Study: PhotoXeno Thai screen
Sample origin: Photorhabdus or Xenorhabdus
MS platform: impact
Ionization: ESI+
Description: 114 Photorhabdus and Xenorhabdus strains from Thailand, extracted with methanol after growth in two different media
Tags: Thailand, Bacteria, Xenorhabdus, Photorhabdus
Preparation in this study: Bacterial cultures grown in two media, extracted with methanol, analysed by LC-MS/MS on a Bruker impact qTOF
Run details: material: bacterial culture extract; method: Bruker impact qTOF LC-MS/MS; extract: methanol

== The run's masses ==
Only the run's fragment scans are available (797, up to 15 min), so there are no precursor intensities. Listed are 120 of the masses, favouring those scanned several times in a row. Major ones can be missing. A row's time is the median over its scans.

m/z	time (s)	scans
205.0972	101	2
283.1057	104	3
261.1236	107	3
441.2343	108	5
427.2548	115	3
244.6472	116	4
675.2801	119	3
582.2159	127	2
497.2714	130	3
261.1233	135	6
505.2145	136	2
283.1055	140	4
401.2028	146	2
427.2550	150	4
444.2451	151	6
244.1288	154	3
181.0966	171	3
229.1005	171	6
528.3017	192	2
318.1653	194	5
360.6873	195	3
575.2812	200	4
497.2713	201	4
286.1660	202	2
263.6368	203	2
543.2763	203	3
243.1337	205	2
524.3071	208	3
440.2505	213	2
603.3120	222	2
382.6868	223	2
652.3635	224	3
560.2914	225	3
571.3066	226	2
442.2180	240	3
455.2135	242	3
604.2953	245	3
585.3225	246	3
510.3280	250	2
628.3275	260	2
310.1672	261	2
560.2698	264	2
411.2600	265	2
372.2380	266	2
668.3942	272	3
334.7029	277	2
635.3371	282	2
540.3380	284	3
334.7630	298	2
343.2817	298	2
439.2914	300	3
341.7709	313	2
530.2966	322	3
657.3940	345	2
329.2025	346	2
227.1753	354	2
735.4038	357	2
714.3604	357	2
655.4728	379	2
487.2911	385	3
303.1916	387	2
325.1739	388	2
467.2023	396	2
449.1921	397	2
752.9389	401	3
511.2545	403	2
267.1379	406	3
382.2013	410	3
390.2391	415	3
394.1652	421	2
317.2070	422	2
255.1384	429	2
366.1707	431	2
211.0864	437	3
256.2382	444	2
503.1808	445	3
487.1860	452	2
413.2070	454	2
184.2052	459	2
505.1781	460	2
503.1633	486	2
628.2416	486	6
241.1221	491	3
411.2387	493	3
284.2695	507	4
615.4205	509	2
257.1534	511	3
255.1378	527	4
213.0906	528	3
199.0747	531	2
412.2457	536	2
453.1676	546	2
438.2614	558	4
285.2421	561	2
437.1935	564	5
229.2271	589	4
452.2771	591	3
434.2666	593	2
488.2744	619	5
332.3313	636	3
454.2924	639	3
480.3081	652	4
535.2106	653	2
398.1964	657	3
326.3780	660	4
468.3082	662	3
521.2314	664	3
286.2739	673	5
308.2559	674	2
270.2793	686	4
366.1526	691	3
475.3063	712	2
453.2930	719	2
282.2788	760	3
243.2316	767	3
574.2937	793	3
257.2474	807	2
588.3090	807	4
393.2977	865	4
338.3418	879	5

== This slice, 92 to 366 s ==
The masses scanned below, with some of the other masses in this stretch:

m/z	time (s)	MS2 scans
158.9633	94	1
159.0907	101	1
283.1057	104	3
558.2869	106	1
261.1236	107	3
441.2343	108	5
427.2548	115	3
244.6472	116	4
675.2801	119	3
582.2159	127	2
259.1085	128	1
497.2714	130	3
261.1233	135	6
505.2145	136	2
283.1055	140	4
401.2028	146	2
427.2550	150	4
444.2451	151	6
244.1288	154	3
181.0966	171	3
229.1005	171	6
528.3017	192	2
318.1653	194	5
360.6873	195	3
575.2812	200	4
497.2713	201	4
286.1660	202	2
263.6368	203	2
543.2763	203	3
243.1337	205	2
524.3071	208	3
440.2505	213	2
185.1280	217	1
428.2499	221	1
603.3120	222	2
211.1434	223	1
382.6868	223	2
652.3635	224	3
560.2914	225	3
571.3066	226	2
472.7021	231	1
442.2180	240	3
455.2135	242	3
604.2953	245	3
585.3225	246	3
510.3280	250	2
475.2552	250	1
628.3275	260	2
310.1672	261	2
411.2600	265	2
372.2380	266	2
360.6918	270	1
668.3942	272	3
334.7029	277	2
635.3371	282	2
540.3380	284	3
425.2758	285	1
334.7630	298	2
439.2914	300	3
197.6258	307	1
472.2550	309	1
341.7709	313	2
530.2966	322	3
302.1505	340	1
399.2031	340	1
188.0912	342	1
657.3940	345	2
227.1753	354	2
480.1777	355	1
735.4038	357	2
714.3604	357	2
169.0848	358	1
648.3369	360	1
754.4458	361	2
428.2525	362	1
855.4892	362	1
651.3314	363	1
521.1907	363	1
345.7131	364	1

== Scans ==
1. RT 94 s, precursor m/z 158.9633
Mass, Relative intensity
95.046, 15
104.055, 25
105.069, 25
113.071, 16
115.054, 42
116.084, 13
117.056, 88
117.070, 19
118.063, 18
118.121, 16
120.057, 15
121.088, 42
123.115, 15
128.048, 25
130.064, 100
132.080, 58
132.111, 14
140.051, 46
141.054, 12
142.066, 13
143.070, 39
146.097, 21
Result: Not annotated.

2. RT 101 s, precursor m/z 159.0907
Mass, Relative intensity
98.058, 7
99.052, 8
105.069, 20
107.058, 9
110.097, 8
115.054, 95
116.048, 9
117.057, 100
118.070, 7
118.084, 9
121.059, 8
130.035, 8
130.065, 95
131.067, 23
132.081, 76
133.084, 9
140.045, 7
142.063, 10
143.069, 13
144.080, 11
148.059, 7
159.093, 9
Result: Composition C10H11N2+; not identified further. Confidence 1.00. Likely class: Indoles and derivatives.
Peak assignments: 105.069: C8H9+ (C2H2N2 lost) | 107.058: C6H7N2+ (C4H4 lost) | 115.054: C9H7+ (CH4N2 lost) | 116.048: C8H6N+ (C2H5N lost) | 130.065: C9H8N+ (CH3N lost) | 132.081: C9H10N+ (HCN lost) | 142.063: C10H8N+ (NH3 lost) | 159.093: precursor

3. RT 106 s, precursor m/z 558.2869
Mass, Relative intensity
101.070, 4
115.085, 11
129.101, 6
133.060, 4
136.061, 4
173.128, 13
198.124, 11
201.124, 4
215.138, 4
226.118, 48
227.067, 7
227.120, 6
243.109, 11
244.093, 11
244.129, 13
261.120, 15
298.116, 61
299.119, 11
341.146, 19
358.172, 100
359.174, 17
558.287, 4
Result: C23H40N7O9+; most likely C23H39N7O9 as [M+H]+. No structure assigned. Confidence 0.98. Likely class: Polypeptides.
Peak assignments: 115.085: C5H11N2O+ | 129.101: C6H13N2O+ | 133.060: C4H9N2O3+ | 173.128: C8H17N2O2+ | 215.138: C10H19N2O3+ | 226.118: C10H16N3O3+ | 341.146: C14H21N4O6+ | 358.172: C14H24N5O6+ | 558.287: precursor

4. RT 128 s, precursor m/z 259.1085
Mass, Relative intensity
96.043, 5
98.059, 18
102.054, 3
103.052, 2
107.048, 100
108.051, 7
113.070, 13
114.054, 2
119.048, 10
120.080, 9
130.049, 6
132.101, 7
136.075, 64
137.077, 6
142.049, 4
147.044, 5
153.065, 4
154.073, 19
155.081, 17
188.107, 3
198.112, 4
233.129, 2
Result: Formula candidates: C11H19N2O3S+, score 0.35; C14H15N2O3+, score 0.09.

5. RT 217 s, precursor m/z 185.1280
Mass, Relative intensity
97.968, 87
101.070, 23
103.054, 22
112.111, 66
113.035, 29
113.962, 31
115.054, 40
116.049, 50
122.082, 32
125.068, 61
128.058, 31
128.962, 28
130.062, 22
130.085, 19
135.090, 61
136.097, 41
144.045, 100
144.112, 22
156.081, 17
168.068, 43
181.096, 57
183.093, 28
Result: Best ion formula, uncertain: C9H17N2O2+. Some main peaks are unassigned, so the spectrum may be mixed.

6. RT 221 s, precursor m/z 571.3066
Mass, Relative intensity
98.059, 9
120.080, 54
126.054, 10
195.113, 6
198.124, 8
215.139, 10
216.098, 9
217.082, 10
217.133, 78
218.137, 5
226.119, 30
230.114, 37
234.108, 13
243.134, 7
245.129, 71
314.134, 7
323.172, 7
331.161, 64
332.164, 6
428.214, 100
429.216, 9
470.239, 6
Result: C25H43N6O9+; most likely C25H42N6O9 as [M+H]+. No structure assigned. A better scan would help confirm this. Confidence 0.87.
Candidates for C25H42N6O9 [M+H]+, with the chance of each: CCC(C)C(NC(=O)C(N)CCC(=O)O)C(=O)NC(C(=O)N1CCCC1C(=O)NC(CC(N)=O)C(=O)O)C(C)C: 40% | something else: 60%
Peak assignments: 98.059: C5H8NO+ | 126.054: C6H8NO2+ | 195.113: C10H15N2O2+ | 215.139: C10H19N2O3+ | 216.098: C8H14N3O4+ | 217.133: C13H17N2O+ | 226.119: C10H16N3O3+

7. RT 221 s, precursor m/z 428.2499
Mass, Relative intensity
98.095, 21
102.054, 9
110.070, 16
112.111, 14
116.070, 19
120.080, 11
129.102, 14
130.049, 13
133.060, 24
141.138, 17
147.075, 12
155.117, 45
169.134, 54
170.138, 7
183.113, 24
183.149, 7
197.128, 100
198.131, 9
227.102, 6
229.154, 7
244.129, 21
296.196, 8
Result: C19H34N5O6+; most likely C19H33N5O6 as [M+H]+. No structure assigned. A better scan would help confirm this. Confidence 0.86.
Peak assignments: 98.095: C6H12N+ | 102.054: C4H8NO2+ | 110.070: C5H8N3+ | 112.111: C7H14N+ | 116.070: C5H10NO2+ | 129.102: C6H13N2O+ | 130.049: C5H8NO3+ | 133.060: C4H9N2O3+ | 141.138: C8H17N2+ | 147.075: C5H11N2O3+ | 155.117: C8H15N2O+ | 169.134: C9H17N2O+ | 183.113: C9H15N2O2+ | 183.149: C10H19N2O+ | 197.128: C10H17N2O2+ | 227.102: C10H15N2O4+ | 229.154: C11H21N2O3+ (C8H13N3O3 lost) | 244.129: C10H18N3O4+ (C9H16N2O2 lost) | 296.196: C15H26N3O3+ (C4H8N2O3 lost)

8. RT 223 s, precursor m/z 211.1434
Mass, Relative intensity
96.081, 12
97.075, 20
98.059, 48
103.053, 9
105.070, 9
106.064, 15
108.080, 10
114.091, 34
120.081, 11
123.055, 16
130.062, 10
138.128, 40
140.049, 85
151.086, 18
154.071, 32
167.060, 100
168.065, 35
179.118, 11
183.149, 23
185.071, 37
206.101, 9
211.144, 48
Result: Best ion formula, uncertain: C11H19N2O2+. Confidence 0.68.
Peak assignments: 96.081: C6H10N+ (C5H9NO2 lost) | 97.075: C5H9N2+ (C6H10O2 lost) | 98.059: C5H8NO+ (C6H11NO lost) | 103.053: C8H7+ | 105.070: C8H9+ (C3H10N2O2 lost) | 106.064: C7H8N+ (C4H11NO2 lost) | 108.080: C7H10N+ (C4H9NO2 lost) | 114.091: C6H12NO+ (C5H7NO lost) | 123.055: C6H7N2O+ (C5H12O lost) | 138.128: C9H16N+ (C2H3NO2 lost) | 151.086: C8H11N2O+ (C3H8O lost) | 179.118: C10H15N2O+ (CH4O lost) | 183.149: C10H19N2O+ (CO lost) | 211.144: precursor

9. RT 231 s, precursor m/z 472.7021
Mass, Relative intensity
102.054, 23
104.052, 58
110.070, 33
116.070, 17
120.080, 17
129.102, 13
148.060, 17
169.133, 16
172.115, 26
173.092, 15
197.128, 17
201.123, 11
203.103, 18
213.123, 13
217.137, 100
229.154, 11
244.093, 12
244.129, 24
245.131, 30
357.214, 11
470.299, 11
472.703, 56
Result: By mass alone: 116.070 C5H10NO2+, 102.054 C4H8NO2+.

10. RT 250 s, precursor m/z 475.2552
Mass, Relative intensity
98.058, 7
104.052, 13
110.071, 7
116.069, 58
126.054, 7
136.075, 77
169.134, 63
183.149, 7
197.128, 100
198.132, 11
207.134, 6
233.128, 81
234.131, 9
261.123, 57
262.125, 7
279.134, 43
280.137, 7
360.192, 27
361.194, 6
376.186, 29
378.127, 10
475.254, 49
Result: C24H35N4O6+; most likely C24H34N4O6 as [M+H]+. No structure assigned. Confidence 0.97.
Candidates for C24H34N4O6 [M+H]+, with the chance of each: CC(C)C(N)C(=O)N1CCCC1C(=O)NC(Cc1ccc(O)cc1)C(=O)N1CCCC1C(=O)O (in silico): 23% | something else: 77%
Peak assignments: 110.071: C5H8N3+ | 116.069: C5H10NO2+ | 126.054: C6H8NO2+ | 136.075: C8H10NO+ | 169.134: C9H17N2O+ | 183.149: C10H19N2O+ | 197.128: C10H17N2O2+ | 207.134: C8H19N2O4+ | 360.192: C19H26N3O4+ (C5H9NO2 lost) | 376.186: C19H26N3O5+ (C5H9NO lost) | 475.254: precursor

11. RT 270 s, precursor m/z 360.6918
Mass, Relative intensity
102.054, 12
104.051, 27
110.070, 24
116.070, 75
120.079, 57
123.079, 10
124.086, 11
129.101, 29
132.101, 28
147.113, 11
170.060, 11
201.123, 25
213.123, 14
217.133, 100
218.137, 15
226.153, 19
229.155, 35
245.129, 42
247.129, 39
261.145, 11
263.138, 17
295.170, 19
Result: By mass alone: 116.070 C5H10NO2+, 102.054 C4H8NO2+.

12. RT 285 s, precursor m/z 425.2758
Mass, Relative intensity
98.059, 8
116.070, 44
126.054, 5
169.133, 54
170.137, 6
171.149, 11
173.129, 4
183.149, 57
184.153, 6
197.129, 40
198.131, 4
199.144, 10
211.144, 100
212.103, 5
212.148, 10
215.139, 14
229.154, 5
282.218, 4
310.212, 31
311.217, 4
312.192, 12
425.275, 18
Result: C21H37N4O5+; most likely C21H36N4O5 as [M+H]+. No structure assigned. Confidence 0.98.
Candidates for C21H36N4O5 [M+H]+, with the chance of each: CC(C)CC(N)C(=O)N1CCCC1C(=O)NC(C(=O)N1CCCC1C(=O)O)C(C)C (in silico): 14% | CCC(C)C(N)C(=O)N1CCCC1C(=O)NC(C(=O)N1CCCC1C(=O)O)C(C)C (in silico): 4% | something else: 82%
Peak assignments: 98.059: C5H8NO+ | 116.070: C5H10NO2+ | 126.054: C6H8NO2+ | 169.133: C9H17N2O+ | 171.149: C9H19N2O+ | 183.149: C10H19N2O+ | 197.129: C10H17N2O2+ | 199.144: C10H19N2O2+ | 211.144: C11H19N2O2+ | 212.103: C9H14N3O3+ | 215.139: C10H19N2O3+ | 229.154: C11H21N2O3+ (C10H16N2O2 lost) | 310.212: C16H28N3O3+ (C5H9NO2 lost) | 425.275: precursor

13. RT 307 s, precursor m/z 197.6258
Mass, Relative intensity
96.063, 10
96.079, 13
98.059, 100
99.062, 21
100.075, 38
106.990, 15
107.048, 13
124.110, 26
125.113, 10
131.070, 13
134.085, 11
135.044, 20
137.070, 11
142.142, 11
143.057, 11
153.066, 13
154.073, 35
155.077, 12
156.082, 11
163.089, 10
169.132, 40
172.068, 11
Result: No confident match or formula.

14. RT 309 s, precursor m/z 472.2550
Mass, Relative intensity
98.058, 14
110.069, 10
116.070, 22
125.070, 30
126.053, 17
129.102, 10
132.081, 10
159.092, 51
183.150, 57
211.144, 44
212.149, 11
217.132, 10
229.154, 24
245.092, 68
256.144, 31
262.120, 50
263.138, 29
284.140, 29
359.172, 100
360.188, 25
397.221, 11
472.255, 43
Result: C24H34N5O5+; most likely C24H33N5O5 as [M+H]+. No structure assigned. Confidence 0.96.
Candidates for C24H33N5O5 [M+H]+, with the chance of each: CC(C)CC(N)C(=O)N1CCCC1C(=O)NC(Cc1c[nH]c2ccccc12)C(=O)NCC(=O)O (in silico): 5% | CCC(C)C(N)C(=O)N1CCCC1C(=O)NC(Cc1c[nH]c2ccccc12)C(=O)NCC(=O)O (in silico): 5% | something else: 90%
Peak assignments: 110.069: C5H8N3+ | 116.070: C5H10NO2+ | 125.070: C6H9N2O+ | 126.053: C6H8NO2+ | 129.102: C6H13N2O+ | 132.081: C9H10N+ | 159.092: C10H11N2+ | 183.150: C10H19N2O+ | 211.144: C11H19N2O2+ | 217.132: C13H17N2O+ | 229.154: C11H21N2O3+ | 256.144: C15H18N3O+ | 263.138: C14H19N2O3+ | 360.188: C19H26N3O4+ (C5H8N2O lost) | 397.221: C22H29N4O3+ (C2H5NO2 lost) | 472.255: precursor

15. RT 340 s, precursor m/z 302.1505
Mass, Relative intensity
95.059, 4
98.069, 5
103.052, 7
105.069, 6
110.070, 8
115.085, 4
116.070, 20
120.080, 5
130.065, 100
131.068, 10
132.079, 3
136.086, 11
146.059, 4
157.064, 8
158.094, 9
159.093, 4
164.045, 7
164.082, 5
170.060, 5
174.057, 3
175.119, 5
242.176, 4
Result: Formula candidates: C13H24N3O3S+, score 0.18. By mass alone: 116.070 C5H10NO2+.

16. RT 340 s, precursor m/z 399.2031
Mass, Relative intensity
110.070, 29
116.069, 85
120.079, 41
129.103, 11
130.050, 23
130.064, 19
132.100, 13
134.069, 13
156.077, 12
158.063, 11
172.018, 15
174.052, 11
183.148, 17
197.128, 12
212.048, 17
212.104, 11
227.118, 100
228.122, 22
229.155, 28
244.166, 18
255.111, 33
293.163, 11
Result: By mass alone: 116.069 C5H10NO2+.

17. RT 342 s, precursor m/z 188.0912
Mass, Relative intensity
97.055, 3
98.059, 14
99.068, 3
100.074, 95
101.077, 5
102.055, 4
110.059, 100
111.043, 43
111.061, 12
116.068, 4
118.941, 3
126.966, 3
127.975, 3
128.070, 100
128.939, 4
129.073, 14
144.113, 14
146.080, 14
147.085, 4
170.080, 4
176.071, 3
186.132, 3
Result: Composition C8H14NO4+; not identified further. Confidence 1.00.
Peak assignments: 98.059: C5H8NO+ (C3H6O3 lost) | 100.074: C5H10NO+ (C3H4O3 lost) | 110.059: C6H8NO+ (C2H6O3 lost) | 111.043: C6H7O2+ (C2H7NO2 lost) | 116.068: C5H10NO2+ (C3H4O2 lost) | 128.070: C6H10NO2+ (C2H4O2 lost) | 146.080: C6H12NO3+ (C2H2O lost)

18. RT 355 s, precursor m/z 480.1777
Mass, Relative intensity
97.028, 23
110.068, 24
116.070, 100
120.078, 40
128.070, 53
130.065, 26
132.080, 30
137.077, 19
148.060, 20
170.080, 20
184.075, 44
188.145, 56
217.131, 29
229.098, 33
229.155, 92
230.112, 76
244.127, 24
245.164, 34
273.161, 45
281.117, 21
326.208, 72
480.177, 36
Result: By mass alone: 116.070 C5H10NO2+.

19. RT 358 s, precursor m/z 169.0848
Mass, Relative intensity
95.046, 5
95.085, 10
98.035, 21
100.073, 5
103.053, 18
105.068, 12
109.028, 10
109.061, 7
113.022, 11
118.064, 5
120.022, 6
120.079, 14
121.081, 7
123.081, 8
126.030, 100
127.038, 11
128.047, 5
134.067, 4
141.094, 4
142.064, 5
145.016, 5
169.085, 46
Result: C9H13O3+; most likely C9H12O3 as [M+H]+. No structure assigned. Confidence 0.72.
Candidates for C9H12O3 [M+H]+, with the chance of each: 4-hydroxy-6-isobutyl-2-pyrone, CC(C)Cc1cc(O)cc(=O)o1: 14% | 6-butyl-4-hydroxypyran-2-one, CCCCc1cc(O)cc(=O)o1: 8% | 2-butyl-3-hydroxypyran-4-one, CCCCc1occc(=O)c1O: 6% | something else: 72%
Peak assignments: 95.085: C7H11+ (C2H2O3 lost) | 103.053: C8H7+ | 105.068: C8H9+ (CH2O2 + H2O lost) | 109.028: C6H5O2+ (C3H8O lost) | 113.022: C5H5O3+ (C4H8 lost) | 123.081: C8H11O+ (CH2O2 lost) | 127.038: C6H7O3+ (C3H6 lost) | 169.085: precursor

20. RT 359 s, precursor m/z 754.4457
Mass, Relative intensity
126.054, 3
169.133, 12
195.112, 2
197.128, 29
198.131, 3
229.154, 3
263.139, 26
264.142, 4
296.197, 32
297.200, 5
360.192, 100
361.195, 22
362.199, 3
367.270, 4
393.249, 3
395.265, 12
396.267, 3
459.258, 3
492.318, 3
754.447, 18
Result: C39H60N7O8+; most likely C39H59N7O8 as [M+H]+. No structure assigned. Confidence 0.89.
Candidates for C39H59N7O8 [M+H]+, with the chance of each: CC(C)C(N)C(=O)N1CCCC1C(=O)NC(C(=O)NC(C(=O)N1CCCC1C(=O)N1CCCC1C(=O)NC(Cc1ccccc1)C(=O)O)C(C)C)C(C)C (in silico): 12% | something else: 88%
Peak assignments: 169.133: C9H17N2O+ | 197.128: C10H17N2O2+ | 754.447: precursor

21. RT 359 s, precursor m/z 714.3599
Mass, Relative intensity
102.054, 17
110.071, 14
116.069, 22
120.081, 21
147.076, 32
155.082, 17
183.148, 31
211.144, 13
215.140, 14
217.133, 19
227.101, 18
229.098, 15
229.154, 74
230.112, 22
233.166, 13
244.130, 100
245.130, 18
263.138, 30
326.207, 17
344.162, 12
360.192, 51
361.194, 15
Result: By mass alone: 116.069 C5H10NO2+, 102.054 C4H8NO2+.

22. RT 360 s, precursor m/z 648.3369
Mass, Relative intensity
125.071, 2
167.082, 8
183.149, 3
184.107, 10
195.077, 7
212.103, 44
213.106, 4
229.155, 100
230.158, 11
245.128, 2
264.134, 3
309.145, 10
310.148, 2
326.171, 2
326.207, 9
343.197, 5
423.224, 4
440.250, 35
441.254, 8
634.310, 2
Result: C35H46N5O7+; most likely C35H45N5O7 as [M+H]+. No structure assigned. A better scan would help confirm this. Confidence 0.72.
Peak assignments: 167.082: C8H11N2O2+ | 184.107: C8H14N3O2+ | 195.077: C9H11N2O3+ | 212.103: C9H14N3O3+ | 229.155: C11H21N2O3+

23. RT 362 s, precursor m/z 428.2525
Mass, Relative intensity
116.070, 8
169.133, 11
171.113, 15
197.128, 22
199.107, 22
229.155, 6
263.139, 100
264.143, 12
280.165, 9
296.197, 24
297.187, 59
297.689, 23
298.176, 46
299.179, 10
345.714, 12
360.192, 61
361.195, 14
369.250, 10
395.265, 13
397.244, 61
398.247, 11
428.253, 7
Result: Mass differences fit C5H8 to 360.192. By mass alone: 116.070 C5H10NO2+.

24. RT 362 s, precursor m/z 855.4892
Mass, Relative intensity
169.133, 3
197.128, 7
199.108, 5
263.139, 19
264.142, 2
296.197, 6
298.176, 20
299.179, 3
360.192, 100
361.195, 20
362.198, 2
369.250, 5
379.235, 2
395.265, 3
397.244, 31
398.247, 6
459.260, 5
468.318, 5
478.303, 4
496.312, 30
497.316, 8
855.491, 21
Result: [M+H]+ of C43H66N8O10; a weak lead is CC(C)C(NC(=O)C(NC(=O)C1CCCN1C(=O)C(N)C(C)O)C(C)C)C(=O)NC(C(=O)N1CCCC1C(=O)N1CCCC1C(=O)NC(Cc1ccccc1)C(=O)O)C(C)C or something close to it. Confidence 0.62.
Peak assignments: 197.128: C10H17N2O2+ | 199.108: C9H15N2O3+ | 855.491: precursor

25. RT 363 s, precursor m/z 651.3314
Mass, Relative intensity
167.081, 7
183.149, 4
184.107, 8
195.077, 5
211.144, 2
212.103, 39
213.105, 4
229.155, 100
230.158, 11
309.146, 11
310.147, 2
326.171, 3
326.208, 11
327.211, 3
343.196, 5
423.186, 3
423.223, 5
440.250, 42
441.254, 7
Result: C30H47N6O10+; most likely C30H46N6O10 as [M+H]+. No structure assigned. Confidence 0.96.
Peak assignments: 167.081: C8H11N2O2+ | 184.107: C8H14N3O2+ | 195.077: C9H11N2O3+ | 212.103: C9H14N3O3+

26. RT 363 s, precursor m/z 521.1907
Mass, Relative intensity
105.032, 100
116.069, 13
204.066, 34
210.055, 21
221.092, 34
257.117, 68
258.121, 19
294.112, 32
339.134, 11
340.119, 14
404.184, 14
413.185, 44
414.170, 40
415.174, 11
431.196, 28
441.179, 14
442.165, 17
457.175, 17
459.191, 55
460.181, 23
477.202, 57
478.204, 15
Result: Formula candidates: C28H29N2O8+, score 0.10. Mass differences fit CO2 to 477.202, CH2O2 + H2O to 457.175. By mass alone: 116.069 C5H10NO2+.

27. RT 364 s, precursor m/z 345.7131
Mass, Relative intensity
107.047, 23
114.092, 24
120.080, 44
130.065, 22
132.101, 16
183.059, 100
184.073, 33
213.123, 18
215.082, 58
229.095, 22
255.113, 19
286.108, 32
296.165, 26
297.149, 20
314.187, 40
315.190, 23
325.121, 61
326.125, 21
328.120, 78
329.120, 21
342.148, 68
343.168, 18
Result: No annotation.

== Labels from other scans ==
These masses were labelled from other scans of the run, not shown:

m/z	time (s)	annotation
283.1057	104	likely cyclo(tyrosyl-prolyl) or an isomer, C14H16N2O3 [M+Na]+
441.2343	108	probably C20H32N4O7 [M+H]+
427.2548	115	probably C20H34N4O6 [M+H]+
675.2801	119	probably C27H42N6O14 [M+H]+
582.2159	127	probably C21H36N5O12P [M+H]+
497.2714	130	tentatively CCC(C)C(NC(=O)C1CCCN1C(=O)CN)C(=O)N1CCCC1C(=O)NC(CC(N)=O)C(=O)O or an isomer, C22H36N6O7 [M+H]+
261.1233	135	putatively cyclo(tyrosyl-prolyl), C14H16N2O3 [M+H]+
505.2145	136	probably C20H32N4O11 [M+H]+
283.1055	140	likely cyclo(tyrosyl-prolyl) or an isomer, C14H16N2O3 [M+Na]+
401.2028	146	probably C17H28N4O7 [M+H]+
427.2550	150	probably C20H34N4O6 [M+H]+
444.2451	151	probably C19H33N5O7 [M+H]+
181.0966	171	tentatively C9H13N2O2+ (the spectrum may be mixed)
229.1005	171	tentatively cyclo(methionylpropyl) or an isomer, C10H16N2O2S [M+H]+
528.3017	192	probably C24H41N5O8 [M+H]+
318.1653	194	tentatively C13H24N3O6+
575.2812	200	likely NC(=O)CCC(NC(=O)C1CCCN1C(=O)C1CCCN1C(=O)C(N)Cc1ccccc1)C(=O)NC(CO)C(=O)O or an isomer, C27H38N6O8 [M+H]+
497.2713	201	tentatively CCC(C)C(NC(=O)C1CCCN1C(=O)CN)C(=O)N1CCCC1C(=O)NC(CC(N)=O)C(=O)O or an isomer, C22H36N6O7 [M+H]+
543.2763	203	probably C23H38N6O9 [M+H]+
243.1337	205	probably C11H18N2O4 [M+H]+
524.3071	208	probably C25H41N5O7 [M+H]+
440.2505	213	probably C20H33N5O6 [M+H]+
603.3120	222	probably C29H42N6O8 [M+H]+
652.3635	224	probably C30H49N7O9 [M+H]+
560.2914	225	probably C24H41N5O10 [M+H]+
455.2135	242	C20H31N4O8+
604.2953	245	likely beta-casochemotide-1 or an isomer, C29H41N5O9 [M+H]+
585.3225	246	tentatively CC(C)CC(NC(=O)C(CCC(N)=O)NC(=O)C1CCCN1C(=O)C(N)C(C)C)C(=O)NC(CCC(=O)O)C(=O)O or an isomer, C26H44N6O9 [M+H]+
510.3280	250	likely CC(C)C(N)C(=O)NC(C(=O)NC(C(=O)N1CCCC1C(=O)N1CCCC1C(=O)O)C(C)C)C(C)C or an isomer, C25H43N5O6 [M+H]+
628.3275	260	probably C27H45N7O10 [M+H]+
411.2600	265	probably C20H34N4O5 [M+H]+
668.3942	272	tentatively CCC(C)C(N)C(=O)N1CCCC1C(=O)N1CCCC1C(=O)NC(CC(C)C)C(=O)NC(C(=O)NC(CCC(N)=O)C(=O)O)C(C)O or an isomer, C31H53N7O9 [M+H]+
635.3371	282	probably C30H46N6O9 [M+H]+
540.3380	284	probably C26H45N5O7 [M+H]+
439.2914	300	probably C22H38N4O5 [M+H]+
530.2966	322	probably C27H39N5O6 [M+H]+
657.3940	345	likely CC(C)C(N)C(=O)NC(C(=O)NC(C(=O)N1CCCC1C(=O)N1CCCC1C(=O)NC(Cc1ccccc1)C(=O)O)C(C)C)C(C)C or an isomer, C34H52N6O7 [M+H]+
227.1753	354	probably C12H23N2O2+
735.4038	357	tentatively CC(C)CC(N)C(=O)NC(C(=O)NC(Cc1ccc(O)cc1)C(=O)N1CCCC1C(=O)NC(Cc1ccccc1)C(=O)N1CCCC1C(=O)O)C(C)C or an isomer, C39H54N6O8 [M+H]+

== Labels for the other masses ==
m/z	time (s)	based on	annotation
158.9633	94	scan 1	unknown
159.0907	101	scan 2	C10H11N2+
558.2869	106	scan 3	probably C23H39N7O9 [M+H]+
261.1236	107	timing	probably [M+H]+ of the molecule that gives 283.1057 (likely cyclo(tyrosyl-prolyl) or an isomer)
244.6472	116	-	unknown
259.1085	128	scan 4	unknown
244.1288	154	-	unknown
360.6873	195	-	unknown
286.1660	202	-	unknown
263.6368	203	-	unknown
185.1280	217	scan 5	tentatively C9H17N2O2+ (the spectrum may be mixed)
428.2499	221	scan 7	probably C19H33N5O6 [M+H]+
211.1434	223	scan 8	tentatively C11H19N2O2+
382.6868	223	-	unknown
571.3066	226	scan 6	probably C25H42N6O9 [M+H]+
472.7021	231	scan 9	unknown
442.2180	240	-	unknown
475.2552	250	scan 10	probably C24H34N4O6 [M+H]+
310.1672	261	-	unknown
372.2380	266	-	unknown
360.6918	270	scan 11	unknown
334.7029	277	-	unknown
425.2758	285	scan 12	probably C21H36N4O5 [M+H]+
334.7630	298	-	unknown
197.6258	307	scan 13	unknown
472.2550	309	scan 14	probably C24H33N5O5 [M+H]+
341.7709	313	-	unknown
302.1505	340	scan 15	unknown
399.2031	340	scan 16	unknown
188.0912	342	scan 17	C8H14NO4+
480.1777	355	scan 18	unknown
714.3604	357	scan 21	unknown
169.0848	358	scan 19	probably C9H12O3 [M+H]+
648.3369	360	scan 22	probably C35H45N5O7 [M+H]+
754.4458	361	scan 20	probably C39H59N7O8 [M+H]+
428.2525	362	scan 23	unknown
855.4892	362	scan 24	tentatively CC(C)C(NC(=O)C(NC(=O)C1CCCN1C(=O)C(N)C(C)O)C(C)C)C(=O)NC(C(=O)N1CCCC1C(=O)N1CCCC1C(=O)NC(Cc1ccccc1)C(=O)O)C(C)C or an isomer, C43H66N8O10 [M+H]+
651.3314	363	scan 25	probably C30H46N6O10 [M+H]+
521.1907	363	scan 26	unknown
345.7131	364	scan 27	unknown

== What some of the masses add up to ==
- At 104 s, 2 masses probably come from one molecule, likely cyclo(tyrosyl-prolyl) or an isomer (C14H16N2O3): 283.1057 [M+Na]+ and 261.1236 [M+H]+.